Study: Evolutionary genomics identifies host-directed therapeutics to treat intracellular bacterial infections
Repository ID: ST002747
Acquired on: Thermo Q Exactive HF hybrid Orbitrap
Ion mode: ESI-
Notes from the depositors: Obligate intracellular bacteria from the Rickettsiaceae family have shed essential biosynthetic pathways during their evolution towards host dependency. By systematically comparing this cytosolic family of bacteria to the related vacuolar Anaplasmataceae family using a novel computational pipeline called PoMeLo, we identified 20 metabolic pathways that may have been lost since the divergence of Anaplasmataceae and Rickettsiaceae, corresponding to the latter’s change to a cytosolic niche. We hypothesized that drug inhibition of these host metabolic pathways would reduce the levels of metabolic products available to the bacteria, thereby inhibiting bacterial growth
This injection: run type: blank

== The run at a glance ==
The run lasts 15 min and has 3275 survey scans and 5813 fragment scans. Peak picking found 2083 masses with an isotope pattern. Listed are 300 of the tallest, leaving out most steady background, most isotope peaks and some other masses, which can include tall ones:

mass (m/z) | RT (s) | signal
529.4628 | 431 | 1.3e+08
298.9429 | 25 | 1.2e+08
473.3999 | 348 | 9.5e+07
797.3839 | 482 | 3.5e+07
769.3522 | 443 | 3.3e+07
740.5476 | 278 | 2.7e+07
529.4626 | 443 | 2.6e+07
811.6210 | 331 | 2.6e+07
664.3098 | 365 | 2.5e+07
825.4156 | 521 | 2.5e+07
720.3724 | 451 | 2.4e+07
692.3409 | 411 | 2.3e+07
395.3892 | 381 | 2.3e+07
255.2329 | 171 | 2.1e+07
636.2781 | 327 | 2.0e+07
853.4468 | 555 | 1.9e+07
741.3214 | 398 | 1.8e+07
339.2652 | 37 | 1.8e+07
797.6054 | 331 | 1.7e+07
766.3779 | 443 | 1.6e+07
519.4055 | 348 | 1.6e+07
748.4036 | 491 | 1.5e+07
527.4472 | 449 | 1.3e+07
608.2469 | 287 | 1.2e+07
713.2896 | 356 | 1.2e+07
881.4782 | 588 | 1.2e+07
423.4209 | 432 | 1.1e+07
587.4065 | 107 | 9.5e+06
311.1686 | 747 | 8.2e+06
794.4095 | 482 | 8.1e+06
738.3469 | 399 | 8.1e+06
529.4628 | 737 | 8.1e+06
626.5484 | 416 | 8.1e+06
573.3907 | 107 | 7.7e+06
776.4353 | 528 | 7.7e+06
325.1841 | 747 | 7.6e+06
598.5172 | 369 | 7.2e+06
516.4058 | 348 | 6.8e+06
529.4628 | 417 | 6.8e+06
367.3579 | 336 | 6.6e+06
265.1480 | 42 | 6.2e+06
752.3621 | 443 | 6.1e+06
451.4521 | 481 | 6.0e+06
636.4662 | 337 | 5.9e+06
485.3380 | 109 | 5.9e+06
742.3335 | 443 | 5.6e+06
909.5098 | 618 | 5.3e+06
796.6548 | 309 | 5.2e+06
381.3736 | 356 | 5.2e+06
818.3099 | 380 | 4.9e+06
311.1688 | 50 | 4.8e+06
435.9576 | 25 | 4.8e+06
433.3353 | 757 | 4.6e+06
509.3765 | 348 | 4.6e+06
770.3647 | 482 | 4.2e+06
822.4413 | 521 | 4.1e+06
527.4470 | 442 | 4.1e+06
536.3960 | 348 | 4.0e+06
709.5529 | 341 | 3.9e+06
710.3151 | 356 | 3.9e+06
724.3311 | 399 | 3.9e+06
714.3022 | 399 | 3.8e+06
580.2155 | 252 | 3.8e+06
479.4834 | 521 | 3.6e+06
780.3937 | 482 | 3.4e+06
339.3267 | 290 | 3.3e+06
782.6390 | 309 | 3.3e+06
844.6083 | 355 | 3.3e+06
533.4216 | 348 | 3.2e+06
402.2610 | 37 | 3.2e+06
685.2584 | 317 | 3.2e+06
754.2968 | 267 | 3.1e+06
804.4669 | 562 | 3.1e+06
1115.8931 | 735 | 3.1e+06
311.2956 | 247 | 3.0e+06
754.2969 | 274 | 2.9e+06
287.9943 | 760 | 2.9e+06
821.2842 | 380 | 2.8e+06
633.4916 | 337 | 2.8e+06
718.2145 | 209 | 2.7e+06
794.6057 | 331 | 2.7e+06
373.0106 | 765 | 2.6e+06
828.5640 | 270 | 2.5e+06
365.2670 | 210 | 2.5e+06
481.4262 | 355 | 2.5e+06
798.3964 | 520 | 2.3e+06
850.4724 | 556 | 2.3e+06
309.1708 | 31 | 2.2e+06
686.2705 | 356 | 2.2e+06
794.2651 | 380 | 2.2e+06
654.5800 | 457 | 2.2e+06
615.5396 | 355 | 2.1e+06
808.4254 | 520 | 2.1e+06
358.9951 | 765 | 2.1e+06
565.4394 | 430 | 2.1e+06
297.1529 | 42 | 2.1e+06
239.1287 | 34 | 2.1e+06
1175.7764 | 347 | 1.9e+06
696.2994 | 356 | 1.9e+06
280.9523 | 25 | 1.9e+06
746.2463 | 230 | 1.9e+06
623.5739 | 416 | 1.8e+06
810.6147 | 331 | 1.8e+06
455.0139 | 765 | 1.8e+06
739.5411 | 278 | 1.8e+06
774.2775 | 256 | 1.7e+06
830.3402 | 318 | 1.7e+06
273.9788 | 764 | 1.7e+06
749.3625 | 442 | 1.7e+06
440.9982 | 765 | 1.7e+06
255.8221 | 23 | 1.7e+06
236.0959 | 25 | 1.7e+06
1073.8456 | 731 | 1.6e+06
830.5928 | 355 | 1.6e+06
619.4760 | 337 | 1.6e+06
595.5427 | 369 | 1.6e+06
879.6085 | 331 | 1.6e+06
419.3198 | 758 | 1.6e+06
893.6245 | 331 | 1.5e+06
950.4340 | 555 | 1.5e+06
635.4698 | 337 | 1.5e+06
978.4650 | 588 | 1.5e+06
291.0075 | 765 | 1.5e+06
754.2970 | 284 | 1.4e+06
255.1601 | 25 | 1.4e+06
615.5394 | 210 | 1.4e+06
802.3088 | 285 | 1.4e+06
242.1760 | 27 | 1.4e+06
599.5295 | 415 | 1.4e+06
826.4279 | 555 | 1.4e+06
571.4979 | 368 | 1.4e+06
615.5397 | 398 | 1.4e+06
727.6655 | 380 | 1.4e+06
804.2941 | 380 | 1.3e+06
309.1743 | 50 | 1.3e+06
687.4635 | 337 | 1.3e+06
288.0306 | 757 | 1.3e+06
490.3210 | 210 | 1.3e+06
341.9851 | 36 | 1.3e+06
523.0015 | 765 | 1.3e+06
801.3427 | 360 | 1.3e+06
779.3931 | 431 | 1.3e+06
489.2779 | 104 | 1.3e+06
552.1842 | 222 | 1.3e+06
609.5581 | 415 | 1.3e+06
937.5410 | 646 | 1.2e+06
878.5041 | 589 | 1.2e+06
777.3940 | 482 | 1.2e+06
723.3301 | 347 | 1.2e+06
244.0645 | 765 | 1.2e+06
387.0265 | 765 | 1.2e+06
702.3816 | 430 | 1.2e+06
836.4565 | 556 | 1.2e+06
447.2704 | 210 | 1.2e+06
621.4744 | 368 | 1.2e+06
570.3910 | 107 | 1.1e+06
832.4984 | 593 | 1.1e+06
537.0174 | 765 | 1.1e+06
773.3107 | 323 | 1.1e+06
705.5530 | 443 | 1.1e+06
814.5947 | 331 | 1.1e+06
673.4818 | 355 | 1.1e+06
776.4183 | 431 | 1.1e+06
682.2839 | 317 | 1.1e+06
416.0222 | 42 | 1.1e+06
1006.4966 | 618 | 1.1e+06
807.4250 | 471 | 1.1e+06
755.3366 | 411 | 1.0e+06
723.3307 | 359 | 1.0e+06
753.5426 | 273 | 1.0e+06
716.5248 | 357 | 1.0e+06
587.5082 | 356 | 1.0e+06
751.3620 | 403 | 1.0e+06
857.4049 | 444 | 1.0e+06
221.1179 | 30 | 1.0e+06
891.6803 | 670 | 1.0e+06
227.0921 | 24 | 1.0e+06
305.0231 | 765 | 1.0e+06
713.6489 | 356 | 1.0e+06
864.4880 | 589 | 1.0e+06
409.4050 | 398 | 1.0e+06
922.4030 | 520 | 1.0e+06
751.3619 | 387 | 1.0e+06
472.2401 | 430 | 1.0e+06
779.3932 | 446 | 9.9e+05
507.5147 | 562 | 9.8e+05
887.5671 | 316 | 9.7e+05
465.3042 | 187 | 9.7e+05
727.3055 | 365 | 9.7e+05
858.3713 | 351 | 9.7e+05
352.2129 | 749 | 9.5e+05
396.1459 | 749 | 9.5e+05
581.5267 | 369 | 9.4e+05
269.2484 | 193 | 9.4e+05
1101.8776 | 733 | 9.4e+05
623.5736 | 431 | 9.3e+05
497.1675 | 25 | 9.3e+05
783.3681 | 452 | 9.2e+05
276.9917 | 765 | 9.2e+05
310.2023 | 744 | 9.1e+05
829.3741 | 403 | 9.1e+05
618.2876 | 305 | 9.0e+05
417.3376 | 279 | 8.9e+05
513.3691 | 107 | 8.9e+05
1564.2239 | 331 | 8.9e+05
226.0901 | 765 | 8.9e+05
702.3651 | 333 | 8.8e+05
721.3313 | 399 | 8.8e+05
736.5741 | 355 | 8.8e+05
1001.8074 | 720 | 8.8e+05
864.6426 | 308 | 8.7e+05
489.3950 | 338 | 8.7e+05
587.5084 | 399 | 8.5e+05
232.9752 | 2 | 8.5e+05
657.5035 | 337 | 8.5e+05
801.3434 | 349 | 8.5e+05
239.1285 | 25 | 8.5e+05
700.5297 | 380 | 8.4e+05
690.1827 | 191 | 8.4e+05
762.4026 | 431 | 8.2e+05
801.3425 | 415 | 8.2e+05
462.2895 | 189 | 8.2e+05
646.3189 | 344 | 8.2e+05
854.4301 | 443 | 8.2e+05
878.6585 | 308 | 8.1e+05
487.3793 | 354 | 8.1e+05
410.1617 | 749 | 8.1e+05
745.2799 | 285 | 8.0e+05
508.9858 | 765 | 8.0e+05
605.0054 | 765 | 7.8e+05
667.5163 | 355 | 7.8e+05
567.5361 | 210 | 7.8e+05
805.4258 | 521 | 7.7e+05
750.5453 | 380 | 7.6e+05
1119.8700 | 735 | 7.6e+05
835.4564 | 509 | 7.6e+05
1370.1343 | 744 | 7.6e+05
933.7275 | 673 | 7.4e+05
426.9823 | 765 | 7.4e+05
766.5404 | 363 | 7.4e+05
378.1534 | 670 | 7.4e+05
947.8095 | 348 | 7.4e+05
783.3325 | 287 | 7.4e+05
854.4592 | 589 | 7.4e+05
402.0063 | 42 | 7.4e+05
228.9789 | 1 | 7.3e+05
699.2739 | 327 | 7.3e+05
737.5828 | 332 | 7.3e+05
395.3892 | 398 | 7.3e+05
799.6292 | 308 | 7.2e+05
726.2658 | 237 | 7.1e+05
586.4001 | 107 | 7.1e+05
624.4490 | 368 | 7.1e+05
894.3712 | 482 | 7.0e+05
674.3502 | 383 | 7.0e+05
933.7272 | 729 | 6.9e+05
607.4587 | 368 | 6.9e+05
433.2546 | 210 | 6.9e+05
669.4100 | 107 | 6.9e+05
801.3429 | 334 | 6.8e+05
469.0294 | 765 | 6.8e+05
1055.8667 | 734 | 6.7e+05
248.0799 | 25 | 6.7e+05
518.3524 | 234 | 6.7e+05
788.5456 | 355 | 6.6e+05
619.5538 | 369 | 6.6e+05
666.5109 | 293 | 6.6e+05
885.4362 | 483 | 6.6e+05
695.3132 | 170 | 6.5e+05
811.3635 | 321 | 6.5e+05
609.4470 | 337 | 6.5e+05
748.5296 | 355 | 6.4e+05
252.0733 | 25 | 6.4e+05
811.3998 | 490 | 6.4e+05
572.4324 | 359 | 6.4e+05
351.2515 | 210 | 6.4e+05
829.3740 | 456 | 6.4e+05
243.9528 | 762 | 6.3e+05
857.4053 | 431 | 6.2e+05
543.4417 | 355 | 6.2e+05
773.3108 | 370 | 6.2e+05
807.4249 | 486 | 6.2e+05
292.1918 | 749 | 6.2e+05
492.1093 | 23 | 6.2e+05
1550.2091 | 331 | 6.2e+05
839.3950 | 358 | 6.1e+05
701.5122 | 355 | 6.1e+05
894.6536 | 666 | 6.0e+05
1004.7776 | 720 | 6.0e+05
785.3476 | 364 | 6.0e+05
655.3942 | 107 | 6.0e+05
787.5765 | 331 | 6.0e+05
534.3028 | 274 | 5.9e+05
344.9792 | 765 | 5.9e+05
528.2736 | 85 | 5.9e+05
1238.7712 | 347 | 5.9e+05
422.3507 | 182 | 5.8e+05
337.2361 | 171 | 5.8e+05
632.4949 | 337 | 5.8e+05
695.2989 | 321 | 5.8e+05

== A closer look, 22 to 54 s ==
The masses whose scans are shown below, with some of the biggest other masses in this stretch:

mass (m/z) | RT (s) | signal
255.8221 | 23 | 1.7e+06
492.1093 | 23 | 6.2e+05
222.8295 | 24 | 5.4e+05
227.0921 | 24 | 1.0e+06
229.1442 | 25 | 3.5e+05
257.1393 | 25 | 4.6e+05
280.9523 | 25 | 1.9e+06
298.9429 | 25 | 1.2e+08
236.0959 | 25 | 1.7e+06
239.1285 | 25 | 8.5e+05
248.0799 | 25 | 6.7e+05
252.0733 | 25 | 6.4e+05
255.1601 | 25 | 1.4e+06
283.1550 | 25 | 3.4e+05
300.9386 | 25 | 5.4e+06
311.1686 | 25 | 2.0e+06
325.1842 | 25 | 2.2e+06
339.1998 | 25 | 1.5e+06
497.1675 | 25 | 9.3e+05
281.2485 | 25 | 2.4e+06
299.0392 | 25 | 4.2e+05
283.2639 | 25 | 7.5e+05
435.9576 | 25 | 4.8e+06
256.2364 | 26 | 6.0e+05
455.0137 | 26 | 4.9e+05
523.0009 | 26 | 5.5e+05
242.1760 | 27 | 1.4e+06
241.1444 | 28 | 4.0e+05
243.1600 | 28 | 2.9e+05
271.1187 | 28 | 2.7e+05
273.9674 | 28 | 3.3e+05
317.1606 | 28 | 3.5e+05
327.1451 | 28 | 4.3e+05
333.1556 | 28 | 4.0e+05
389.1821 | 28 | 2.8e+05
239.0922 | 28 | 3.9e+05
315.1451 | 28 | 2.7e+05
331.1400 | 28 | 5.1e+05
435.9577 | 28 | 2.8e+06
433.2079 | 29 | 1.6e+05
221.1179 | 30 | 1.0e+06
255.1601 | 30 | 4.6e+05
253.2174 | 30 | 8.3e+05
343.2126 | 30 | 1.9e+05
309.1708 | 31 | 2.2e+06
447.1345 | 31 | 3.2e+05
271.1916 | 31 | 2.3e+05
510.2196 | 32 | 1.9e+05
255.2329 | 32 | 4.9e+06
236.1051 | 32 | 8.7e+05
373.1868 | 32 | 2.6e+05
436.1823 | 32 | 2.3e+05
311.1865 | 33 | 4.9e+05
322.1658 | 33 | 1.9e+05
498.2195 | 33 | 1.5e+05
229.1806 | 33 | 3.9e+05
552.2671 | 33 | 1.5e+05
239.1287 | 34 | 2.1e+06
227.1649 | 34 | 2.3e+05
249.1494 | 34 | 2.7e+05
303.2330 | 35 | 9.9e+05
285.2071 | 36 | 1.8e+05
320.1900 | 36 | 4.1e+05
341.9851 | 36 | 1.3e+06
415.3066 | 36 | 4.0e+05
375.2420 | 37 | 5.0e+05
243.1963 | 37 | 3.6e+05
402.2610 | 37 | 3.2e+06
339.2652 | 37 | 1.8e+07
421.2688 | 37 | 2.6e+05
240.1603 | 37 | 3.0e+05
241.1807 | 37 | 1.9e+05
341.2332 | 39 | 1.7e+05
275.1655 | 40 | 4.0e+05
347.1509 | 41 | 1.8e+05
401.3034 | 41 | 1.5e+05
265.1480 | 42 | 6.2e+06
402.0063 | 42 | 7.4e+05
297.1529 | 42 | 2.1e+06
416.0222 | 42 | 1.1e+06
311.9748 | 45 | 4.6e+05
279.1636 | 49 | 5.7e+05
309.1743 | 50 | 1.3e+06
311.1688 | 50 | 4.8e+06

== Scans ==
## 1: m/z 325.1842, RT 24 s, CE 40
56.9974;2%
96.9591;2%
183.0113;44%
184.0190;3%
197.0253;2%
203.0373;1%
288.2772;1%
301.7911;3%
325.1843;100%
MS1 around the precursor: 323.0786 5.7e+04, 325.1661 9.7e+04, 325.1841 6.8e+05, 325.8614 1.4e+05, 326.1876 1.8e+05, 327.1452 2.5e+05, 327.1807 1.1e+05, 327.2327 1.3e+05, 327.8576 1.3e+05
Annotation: Ion C18H29O3S-, likely [M-H]- of C18H30O3S; structure open. Likely class: Benzene and substituted derivatives. This scan alone may not settle the call.
Possible structures for C18H30O3S [M-H]- (probability):
4-dodecan-2-ylbenzenesulfonic acid, CCCCCCCCCCC(C)c1ccc(S(=O)(=O)O)cc1: 0.22
4-dodecan-3-ylbenzenesulfonic acid, CCCCCCCCCC(CC)c1ccc(S(=O)(=O)O)cc1: 0.21
Dodecylbenzenesulfonic acid, CCCCCCCCCCCCc1ccc(S(=O)(=O)O)cc1: 0.04
other: 0.53
Annotated peaks:
183.0113 = C8H7O3S-
325.1843 = C18H29O3S- precursor

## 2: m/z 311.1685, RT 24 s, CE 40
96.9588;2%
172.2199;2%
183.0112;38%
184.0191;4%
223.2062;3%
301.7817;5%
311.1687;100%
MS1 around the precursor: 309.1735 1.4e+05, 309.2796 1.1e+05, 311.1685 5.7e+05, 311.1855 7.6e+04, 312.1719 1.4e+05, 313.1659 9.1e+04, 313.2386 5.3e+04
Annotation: Composition C17H27O3S-; not identified further. This scan alone may not settle the call.

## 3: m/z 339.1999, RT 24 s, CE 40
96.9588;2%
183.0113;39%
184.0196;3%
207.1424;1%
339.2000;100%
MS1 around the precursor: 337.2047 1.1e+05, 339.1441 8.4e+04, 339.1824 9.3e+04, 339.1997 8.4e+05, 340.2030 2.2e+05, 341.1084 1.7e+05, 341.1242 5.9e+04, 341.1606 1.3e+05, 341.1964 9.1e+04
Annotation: Best ion formula, uncertain: C19H31O3S-.
Possible structures for C19H32O3S [M-H]- (probability):
4-tridecan-3-ylbenzenesulfonic acid, CCCCCCCCCCC(CC)c1ccc(S(=O)(=O)O)cc1: 0.12
4-(5-methyldodecan-3-yl)benzenesulfonic acid, CCCCCCCC(C)CC(CC)c1ccc(S(=O)(=O)O)cc1: 0.05
4-tridecylbenzenesulfonic acid, CCCCCCCCCCCCCc1ccc(S(=O)(=O)O)cc1: 0.04
4-(6-methyldodecan-3-yl)benzenesulfonic acid, CCCCCCC(C)CCC(CC)c1ccc(S(=O)(=O)O)cc1: 0.03
other: 0.76
Annotated peaks:
183.0113 = C8H7O3S-
339.2000 = C19H31O3S- precursor

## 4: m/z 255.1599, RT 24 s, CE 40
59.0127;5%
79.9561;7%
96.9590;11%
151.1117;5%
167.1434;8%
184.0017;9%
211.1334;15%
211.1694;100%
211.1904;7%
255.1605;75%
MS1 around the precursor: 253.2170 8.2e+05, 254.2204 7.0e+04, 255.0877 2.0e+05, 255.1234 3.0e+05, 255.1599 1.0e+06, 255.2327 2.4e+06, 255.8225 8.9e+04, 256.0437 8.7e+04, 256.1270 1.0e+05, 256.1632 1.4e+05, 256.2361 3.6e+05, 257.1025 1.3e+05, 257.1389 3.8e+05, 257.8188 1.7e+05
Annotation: Best ion formula, uncertain: C14H23O4-. This scan alone may not settle the call. The spectrum may be mixed.
Annotated peaks:
167.1434 = C11H19O- (loss of C3H4O3)
211.1334 = C12H19O3- (loss of C2H4O)
211.1694 = C13H23O2- (loss of CO2)
255.1605 = C14H23O4- precursor

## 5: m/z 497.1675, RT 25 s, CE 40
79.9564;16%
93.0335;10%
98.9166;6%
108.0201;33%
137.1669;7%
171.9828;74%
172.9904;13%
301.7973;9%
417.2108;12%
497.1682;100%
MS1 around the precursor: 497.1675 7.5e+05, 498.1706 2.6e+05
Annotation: Best ion formula, uncertain: C24H33O7S2-. Likely class: Benzene and substituted derivatives. This scan alone may not settle the call.
Possible structures for C24H34O7S2 [M-H]- (probability):
4-dodecyl-2-(4-sulfophenoxy)benzenesulfonic acid, CCCCCCCCCCCCc1ccc(S(=O)(=O)O)c(Oc2ccc(S(=O)(=O)O)cc2)c1: 0.21
2-dodecyl-4-(4-sulfophenoxy)benzenesulfonic acid, CCCCCCCCCCCCc1cc(Oc2ccc(S(=O)(=O)O)cc2)ccc1S(=O)(=O)O: 0.03
4-(4-dodecoxysulfonylphenoxy)benzenesulfonic acid, CCCCCCCCCCCCOS(=O)(=O)c1ccc(Oc2ccc(S(=O)(=O)O)cc2)cc1: 0.03
other: 0.73
Annotated peaks:
171.9828 = C6H4O4S-•
417.2108 = C24H33O4S- (loss of SO3)
497.1682 = C24H33O7S2- precursor

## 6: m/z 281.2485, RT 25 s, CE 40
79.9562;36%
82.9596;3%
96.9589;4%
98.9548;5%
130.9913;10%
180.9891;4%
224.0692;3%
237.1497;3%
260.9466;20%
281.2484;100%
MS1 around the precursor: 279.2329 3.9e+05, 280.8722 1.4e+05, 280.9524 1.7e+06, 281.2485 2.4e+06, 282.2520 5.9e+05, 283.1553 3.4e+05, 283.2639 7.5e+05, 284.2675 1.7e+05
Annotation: Best ion formula, uncertain: C18H33O2-. This scan alone may not settle the call.

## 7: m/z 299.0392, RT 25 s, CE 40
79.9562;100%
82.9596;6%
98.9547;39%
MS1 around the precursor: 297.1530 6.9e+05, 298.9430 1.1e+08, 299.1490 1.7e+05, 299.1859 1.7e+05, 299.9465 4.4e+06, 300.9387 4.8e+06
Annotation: Likely inorganic or metal-containing ion.

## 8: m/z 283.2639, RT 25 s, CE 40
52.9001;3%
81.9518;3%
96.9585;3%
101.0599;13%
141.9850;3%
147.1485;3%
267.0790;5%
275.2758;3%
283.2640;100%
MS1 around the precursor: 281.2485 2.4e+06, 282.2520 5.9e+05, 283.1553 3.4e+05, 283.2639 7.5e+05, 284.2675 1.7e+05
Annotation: Best ion formula, uncertain: C18H35O2-. This scan alone may not settle the call.

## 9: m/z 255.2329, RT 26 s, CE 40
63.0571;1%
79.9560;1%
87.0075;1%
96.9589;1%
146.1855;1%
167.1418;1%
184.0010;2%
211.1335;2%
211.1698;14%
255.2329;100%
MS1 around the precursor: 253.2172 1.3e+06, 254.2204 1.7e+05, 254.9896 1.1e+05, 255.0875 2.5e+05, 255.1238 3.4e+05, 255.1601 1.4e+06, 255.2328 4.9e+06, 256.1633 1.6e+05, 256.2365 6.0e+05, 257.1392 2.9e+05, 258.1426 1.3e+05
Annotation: Composition C16H31O2-; not identified further.
Annotated peaks:
211.1698 = C13H23O2- (loss of C3H8)
255.2329 = C16H31O2- precursor

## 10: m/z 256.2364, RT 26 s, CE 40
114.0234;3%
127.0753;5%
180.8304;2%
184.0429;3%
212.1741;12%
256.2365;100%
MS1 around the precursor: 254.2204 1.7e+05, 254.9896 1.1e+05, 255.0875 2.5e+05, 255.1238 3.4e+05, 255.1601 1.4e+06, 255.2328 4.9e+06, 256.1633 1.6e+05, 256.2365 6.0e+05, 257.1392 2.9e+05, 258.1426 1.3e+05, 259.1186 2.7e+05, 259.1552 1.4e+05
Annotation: Best ion formula, uncertain: C16H31O2-. The selected precursor is its M+1 isotope peak.

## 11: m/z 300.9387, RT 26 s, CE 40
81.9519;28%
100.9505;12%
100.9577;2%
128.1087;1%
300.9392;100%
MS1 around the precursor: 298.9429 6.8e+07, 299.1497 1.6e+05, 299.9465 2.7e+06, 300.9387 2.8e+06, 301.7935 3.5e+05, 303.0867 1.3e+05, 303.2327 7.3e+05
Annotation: Likely inorganic or metal-containing ion.

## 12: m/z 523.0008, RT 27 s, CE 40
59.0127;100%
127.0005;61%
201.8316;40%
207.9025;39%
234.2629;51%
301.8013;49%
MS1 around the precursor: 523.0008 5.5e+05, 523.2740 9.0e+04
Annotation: Likely salt cluster ion: C12H15O12F3Na5-. This scan alone may not settle the call.

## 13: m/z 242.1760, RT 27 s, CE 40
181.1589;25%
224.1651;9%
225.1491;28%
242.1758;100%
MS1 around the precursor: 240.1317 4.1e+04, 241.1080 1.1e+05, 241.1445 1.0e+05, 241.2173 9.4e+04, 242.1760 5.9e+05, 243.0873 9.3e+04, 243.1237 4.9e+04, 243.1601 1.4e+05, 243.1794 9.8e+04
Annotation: Ion C13H24NO3-, likely [M-H]- of C13H25NO3; structure open. Likely class: Fatty Acyls.
Possible structures for C13H25NO3 [M-H]- (probability):
13-amino-13-oxotridecanoic acid, NC(=O)CCCCCCCCCCCC(=O)O (in silico): 0.17
other: 0.83
Annotated peaks:
181.1589 = C12H21O- (loss of CH3NO2)
224.1651 = C13H22NO2- (loss of H2O)
225.1491 = C13H21O3- (loss of NH3)
242.1758 = C13H24NO3- precursor

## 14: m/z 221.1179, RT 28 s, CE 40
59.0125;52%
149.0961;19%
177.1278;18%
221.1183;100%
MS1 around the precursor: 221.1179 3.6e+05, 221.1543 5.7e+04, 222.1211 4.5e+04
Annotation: Ion C13H17O3-, likely [M-H]- of C13H18O3; structure open.

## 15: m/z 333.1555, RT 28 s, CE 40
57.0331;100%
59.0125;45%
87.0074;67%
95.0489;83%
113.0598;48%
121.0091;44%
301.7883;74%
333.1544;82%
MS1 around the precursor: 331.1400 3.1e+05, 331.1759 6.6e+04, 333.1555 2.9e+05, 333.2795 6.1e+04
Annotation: Best ion formula, uncertain: C15H25O8-. This spectrum alone may not be enough to confirm it.

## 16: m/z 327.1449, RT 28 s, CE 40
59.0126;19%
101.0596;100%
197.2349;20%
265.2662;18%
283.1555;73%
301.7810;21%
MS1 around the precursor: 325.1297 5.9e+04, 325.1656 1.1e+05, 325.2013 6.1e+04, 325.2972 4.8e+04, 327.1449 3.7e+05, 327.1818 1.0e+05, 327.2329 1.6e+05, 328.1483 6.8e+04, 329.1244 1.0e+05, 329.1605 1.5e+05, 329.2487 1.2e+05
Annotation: Best ion formula, uncertain: C16H23O7-. This scan alone may not settle the call.

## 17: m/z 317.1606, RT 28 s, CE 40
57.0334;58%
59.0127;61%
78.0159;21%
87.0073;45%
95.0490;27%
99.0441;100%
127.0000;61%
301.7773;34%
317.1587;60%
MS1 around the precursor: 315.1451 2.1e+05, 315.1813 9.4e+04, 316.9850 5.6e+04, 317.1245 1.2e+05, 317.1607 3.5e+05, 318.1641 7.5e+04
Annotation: Composition C15H25O7-; not identified further. This scan alone may not settle the call.

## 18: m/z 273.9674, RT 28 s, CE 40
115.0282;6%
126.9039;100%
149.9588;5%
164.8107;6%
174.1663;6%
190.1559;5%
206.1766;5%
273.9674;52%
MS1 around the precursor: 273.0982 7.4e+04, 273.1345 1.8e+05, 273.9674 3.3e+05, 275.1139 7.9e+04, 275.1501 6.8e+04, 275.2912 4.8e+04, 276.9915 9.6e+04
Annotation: Likely inorganic or metal-containing ion.

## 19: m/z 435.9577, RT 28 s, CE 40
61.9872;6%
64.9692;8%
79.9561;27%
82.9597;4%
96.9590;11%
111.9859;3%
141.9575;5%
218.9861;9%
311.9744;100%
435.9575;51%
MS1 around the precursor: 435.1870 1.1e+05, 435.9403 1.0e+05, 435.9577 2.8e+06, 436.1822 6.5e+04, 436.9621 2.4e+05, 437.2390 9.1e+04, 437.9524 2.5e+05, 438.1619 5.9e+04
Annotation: Likely inorganic or metal-containing ion.

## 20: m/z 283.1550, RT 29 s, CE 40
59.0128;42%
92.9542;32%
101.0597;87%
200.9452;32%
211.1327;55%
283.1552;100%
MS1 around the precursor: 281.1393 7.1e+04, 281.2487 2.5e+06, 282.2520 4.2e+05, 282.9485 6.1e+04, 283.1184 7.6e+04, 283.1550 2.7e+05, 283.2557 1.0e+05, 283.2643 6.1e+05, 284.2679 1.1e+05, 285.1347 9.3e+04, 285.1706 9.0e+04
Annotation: Composition C15H23O5-; not identified further. The spectrum may be mixed.

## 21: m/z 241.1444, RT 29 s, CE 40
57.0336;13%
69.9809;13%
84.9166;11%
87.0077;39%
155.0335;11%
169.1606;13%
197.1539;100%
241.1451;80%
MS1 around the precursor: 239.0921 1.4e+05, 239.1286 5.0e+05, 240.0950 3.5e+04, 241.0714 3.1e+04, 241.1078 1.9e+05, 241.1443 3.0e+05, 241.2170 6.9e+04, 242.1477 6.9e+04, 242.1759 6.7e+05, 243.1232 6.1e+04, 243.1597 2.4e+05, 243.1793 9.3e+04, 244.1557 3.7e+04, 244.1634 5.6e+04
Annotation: Ion C13H21O4-, likely [M-H]- of C13H22O4; structure open. This scan alone may not settle the call.
Annotated peaks:
57.0336 = C3H5O-
169.1606 = C11H21O- (loss of C2O3)
197.1539 = C12H21O2- (loss of CO2)
241.1451 = C13H21O4- precursor

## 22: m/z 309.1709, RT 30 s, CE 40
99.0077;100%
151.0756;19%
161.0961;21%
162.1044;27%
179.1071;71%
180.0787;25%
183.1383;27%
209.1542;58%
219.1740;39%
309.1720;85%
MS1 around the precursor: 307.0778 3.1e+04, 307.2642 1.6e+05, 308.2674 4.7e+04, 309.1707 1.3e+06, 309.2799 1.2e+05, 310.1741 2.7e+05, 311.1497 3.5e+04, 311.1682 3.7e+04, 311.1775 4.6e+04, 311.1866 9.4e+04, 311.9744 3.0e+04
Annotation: Composition C17H25O5-; not identified further. This scan alone may not settle the call.
Annotated peaks:
151.0756 = C9H11O2-
162.1044 = C11H14O-•
179.1071 = C11H15O2-
180.0787 = C10H12O3-•
183.1383 = C11H19O2-
209.1542 = C13H21O2-
309.1720 = C17H25O5- precursor

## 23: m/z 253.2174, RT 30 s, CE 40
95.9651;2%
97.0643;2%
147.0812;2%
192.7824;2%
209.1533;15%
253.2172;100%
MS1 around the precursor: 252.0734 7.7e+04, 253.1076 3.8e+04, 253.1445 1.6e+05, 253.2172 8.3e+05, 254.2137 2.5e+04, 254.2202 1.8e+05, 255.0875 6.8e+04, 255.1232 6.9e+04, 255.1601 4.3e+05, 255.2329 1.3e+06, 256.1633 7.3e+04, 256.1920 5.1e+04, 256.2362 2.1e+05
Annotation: Ion C16H29O2-, likely [M-H]- of C16H30O2; structure open.

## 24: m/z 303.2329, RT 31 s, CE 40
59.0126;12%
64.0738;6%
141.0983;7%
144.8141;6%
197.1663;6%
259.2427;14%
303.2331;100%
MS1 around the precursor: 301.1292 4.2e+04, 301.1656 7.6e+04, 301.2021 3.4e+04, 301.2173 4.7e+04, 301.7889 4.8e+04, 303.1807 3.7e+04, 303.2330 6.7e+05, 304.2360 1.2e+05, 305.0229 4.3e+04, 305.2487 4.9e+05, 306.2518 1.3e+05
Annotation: Best ion formula, uncertain: C20H31O2-.

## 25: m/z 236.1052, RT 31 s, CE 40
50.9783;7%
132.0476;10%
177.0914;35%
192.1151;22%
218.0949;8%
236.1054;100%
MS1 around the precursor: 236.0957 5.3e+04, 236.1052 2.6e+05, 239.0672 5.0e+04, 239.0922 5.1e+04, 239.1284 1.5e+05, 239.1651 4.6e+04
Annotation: Losses from the precursor: H2O to 218.0949, CO2 to 192.1151. No formula scored well. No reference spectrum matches.

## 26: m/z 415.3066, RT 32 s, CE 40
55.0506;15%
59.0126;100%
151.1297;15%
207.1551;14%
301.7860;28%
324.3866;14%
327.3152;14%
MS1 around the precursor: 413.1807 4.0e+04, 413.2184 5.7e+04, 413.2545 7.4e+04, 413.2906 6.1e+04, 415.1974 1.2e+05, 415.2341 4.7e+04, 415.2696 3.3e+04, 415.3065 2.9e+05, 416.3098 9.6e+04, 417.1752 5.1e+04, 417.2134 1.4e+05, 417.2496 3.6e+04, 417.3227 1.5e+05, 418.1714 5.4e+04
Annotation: Best ion formula, uncertain: C23H43O6-. This scan alone may not settle the call.

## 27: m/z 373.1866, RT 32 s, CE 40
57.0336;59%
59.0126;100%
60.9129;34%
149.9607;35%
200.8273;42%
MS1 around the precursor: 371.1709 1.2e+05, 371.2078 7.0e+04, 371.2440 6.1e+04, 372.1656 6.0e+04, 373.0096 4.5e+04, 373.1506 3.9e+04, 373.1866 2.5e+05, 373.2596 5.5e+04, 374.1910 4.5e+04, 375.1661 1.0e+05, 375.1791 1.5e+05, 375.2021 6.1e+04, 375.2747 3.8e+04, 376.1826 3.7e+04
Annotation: Best ion formula, uncertain: C18H29O8-.

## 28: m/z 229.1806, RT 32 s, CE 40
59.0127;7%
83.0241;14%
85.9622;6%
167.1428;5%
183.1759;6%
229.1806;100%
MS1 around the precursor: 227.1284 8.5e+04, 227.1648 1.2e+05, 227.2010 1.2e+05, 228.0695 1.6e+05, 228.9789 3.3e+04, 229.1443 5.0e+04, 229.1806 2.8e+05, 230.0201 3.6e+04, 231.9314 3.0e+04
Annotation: Best ion formula, uncertain: C13H25O3-.

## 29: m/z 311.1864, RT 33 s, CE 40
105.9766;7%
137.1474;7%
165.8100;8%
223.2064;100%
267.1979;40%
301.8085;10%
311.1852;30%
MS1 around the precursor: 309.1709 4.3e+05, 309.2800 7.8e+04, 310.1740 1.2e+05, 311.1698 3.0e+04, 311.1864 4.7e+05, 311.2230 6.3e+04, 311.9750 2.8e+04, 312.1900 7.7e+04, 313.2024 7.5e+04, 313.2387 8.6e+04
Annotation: Best ion formula, uncertain: C17H27O5-.
Possible structures for C17H28O5 [M-H]- (probability):
COC(C)(C)CCCC(C)CC=C(C(=O)O)C(C)=CC(=O)O: 0.35
11-(2-hydroxy-3,4-dimethyl-5-oxofuran-2-yl)undecanoic acid, CC1=C(C)C(O)(CCCCCCCCCCC(=O)O)OC1=O: 0.04
5-oxo-2-(1-oxododecan-2-yl)oxolane-2-carboxylic acid, CCCCCCCCCCC(C=O)C1(C(=O)O)CCC(=O)O1: 0.03
other: 0.58
Annotated peaks:
223.2064 = C15H27O- (loss of C2O4)
311.1852 = C17H27O5- precursor

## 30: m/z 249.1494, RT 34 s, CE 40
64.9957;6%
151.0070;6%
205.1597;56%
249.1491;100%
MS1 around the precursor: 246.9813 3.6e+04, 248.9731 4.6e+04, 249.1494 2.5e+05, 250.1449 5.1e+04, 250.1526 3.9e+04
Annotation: Composition C15H21O3-; not identified further.
Annotated peaks:
205.1597 = C14H21O- (loss of CO2)
249.1491 = C15H21O3- precursor

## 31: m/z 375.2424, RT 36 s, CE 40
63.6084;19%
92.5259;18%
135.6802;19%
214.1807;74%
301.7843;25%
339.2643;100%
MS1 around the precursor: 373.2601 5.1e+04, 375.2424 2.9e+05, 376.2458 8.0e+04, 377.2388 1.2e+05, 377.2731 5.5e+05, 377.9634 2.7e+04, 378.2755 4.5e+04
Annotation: Best ion formula, uncertain: C19H36ClN2O3-.
Annotated peaks:
214.1807 = C12H24NO2-
339.2643 = C19H35N2O3- (loss of HCl)

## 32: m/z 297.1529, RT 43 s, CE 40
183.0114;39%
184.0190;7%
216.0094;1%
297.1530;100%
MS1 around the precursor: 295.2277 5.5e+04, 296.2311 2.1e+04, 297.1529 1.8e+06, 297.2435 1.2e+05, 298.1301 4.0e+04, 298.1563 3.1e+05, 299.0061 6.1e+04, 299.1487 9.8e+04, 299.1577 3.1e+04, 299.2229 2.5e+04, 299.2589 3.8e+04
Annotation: Ion C16H25O3S-, likely [M-H]- of C16H26O3S; structure open. Likely class: Benzene and substituted derivatives.
Possible structures for C16H26O3S [M-H]- (probability):
4-decan-3-ylbenzenesulfonic acid, CCCCCCCC(CC)c1ccc(S(=O)(=O)O)cc1: 0.19
4-decan-2-ylbenzenesulfonic acid, CCCCCCCCC(C)c1ccc(S(=O)(=O)O)cc1: 0.07
4-decylbenzenesulfonic acid, CCCCCCCCCCc1ccc(S(=O)(=O)O)cc1: 0.05
4-decan-5-ylbenzenesulfonic acid, CCCCCC(CCCC)c1ccc(S(=O)(=O)O)cc1: 0.04
C10-LAS, CCCCCCC(CCC)c1ccc(S(=O)(=O)O)cc1: 0.04
other: 0.61
Annotated peaks:
183.0114 = C8H7O3S-
297.1530 = C16H25O3S- precursor

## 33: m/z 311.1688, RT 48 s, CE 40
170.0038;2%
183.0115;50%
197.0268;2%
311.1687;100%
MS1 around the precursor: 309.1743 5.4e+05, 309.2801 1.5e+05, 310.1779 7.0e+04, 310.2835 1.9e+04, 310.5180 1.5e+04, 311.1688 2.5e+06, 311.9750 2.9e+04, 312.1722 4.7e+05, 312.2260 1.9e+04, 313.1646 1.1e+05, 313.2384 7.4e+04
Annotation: Ion C17H27O3S-, likely [M-H]- of C17H28O3S; structure open. Likely class: Benzene and substituted derivatives.
Possible structures for C17H28O3S [M-H]- (probability):
4-undecan-3-ylbenzenesulfonic acid, CCCCCCCCC(CC)c1ccc(S(=O)(=O)O)cc1: 0.13
4-undecan-6-ylbenzenesulfonic acid, CCCCCC(CCCCC)c1ccc(S(=O)(=O)O)cc1: 0.11
C11-LAS, CCCCCCC(CCCC)c1ccc(S(=O)(=O)O)cc1: 0.07
4-undecan-2-ylbenzenesulfonic acid, CCCCCCCCCC(C)c1ccc(S(=O)(=O)O)cc1: 0.07
other: 0.62
Annotated peaks:
183.0115 = C8H7O3S-
311.1687 = C17H27O3S- precursor

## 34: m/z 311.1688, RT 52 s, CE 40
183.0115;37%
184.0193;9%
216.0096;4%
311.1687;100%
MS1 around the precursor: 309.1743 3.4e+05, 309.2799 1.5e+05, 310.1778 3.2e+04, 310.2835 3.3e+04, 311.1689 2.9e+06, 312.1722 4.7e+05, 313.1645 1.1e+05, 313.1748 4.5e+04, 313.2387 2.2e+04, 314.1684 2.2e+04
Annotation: Ion C17H27O3S-, likely [M-H]- of C17H28O3S; structure open. Likely class: Benzene and substituted derivatives.
Possible structures for C17H28O3S [M-H]- (probability):
4-undecan-3-ylbenzenesulfonic acid, CCCCCCCCC(CC)c1ccc(S(=O)(=O)O)cc1: 0.13
4-undecan-6-ylbenzenesulfonic acid, CCCCCC(CCCCC)c1ccc(S(=O)(=O)O)cc1: 0.11
C11-LAS, CCCCCCC(CCCC)c1ccc(S(=O)(=O)O)cc1: 0.07
4-undecan-2-ylbenzenesulfonic acid, CCCCCCCCCC(C)c1ccc(S(=O)(=O)O)cc1: 0.07
other: 0.62
Annotated peaks:
183.0115 = C8H7O3S-
184.0193 = C8H8O3S-•
311.1687 = C17H27O3S- precursor

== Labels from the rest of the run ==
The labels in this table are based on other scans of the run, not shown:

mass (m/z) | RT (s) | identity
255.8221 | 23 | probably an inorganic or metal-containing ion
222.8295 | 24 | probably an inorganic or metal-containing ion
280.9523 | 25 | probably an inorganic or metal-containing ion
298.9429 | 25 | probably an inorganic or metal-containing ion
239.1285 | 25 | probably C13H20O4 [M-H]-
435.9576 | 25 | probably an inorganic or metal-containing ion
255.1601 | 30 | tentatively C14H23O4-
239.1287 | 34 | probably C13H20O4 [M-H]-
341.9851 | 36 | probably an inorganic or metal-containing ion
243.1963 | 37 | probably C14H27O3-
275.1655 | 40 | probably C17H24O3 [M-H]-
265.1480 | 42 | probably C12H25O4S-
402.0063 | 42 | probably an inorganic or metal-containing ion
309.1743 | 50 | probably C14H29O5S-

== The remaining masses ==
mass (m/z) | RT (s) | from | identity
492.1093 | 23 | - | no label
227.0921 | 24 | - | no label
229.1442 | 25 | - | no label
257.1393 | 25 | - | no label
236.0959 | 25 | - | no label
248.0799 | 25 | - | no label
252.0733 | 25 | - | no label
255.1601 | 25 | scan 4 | tentatively C14H23O4- (the spectrum may be mixed)
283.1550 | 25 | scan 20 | probably C15H23O5- (the spectrum may be mixed)
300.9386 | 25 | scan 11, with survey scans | probably an isotope peak of 298.9429
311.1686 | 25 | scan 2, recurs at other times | probably C17H27O3S- (perhaps background, or a peak's tail)
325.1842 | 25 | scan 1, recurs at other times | probably C18H30O3S [M-H]- (perhaps background, or a peak's tail)
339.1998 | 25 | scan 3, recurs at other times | tentatively C19H31O3S- (perhaps background, or a peak's tail)
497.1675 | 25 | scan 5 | tentatively C24H33O7S2-
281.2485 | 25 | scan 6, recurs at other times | tentatively C18H33O2- (perhaps background, or a peak's tail)
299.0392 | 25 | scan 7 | probably an inorganic or metal-containing ion
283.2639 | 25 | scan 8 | tentatively C18H35O2-
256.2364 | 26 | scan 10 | perhaps an isotope peak of C16H31O2-
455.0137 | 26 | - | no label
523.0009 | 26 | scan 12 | probably a salt cluster ion
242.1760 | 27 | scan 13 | probably C13H25NO3 [M-H]-
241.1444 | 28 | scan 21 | probably C13H22O4 [M-H]-
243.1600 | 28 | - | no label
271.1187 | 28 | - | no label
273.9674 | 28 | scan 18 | probably an inorganic or metal-containing ion
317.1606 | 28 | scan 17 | probably C15H25O7-
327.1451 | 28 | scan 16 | tentatively C16H23O7-
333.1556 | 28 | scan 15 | tentatively C15H25O8-
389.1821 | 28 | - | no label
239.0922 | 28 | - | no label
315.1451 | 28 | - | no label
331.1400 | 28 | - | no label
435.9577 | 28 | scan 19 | probably an inorganic or metal-containing ion
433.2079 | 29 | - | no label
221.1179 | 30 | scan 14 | probably C13H18O3 [M-H]-
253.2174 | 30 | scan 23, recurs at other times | probably C16H30O2 [M-H]- (perhaps background, or a peak's tail)
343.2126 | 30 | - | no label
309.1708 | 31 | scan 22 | probably C17H25O5-
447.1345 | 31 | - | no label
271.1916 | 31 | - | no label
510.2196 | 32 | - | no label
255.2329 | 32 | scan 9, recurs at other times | C16H31O2- (perhaps background, or a peak's tail)
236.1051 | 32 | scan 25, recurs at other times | no label (perhaps background, or a peak's tail)
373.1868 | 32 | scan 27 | tentatively C18H29O8-
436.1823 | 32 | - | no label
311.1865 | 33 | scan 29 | tentatively C17H27O5-
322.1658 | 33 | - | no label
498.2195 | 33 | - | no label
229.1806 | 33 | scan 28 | tentatively C13H25O3-
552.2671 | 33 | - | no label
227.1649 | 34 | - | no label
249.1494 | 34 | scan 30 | C15H21O3-
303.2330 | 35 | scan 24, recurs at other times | tentatively C20H31O2- (perhaps background, or a peak's tail)
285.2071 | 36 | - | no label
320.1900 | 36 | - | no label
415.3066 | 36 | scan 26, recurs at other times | tentatively C23H43O6- (perhaps background, or a peak's tail)
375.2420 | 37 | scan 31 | tentatively C19H36ClN2O3-, which with 339.2652, 402.2610 and 421.2688 fits [M+Cl]- of C19H36N2O3
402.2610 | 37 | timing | probably [M+NO3]- of the molecule that gives 375.2420 (tentatively C19H36N2O3)
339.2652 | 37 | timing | probably [M-H]- of the molecule that gives 375.2420 (tentatively C19H36N2O3)
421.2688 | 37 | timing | probably [M-H+CH3COONa]- of the molecule that gives 375.2420 (tentatively C19H36N2O3)
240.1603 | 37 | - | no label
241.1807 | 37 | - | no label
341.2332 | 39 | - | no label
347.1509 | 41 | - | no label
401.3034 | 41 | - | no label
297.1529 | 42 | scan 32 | probably C16H26O3S [M-H]-
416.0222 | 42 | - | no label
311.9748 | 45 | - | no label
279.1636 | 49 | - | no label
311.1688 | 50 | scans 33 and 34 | probably C17H28O3S [M-H]-

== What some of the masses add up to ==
- At 37 s, 4 masses probably come from one molecule, C19H36N2O3: 375.2420 [M+Cl]-, 339.2652 [M-H]-, 402.2610 [M+NO3]- and 421.2688 [M-H+CH3COONa]-.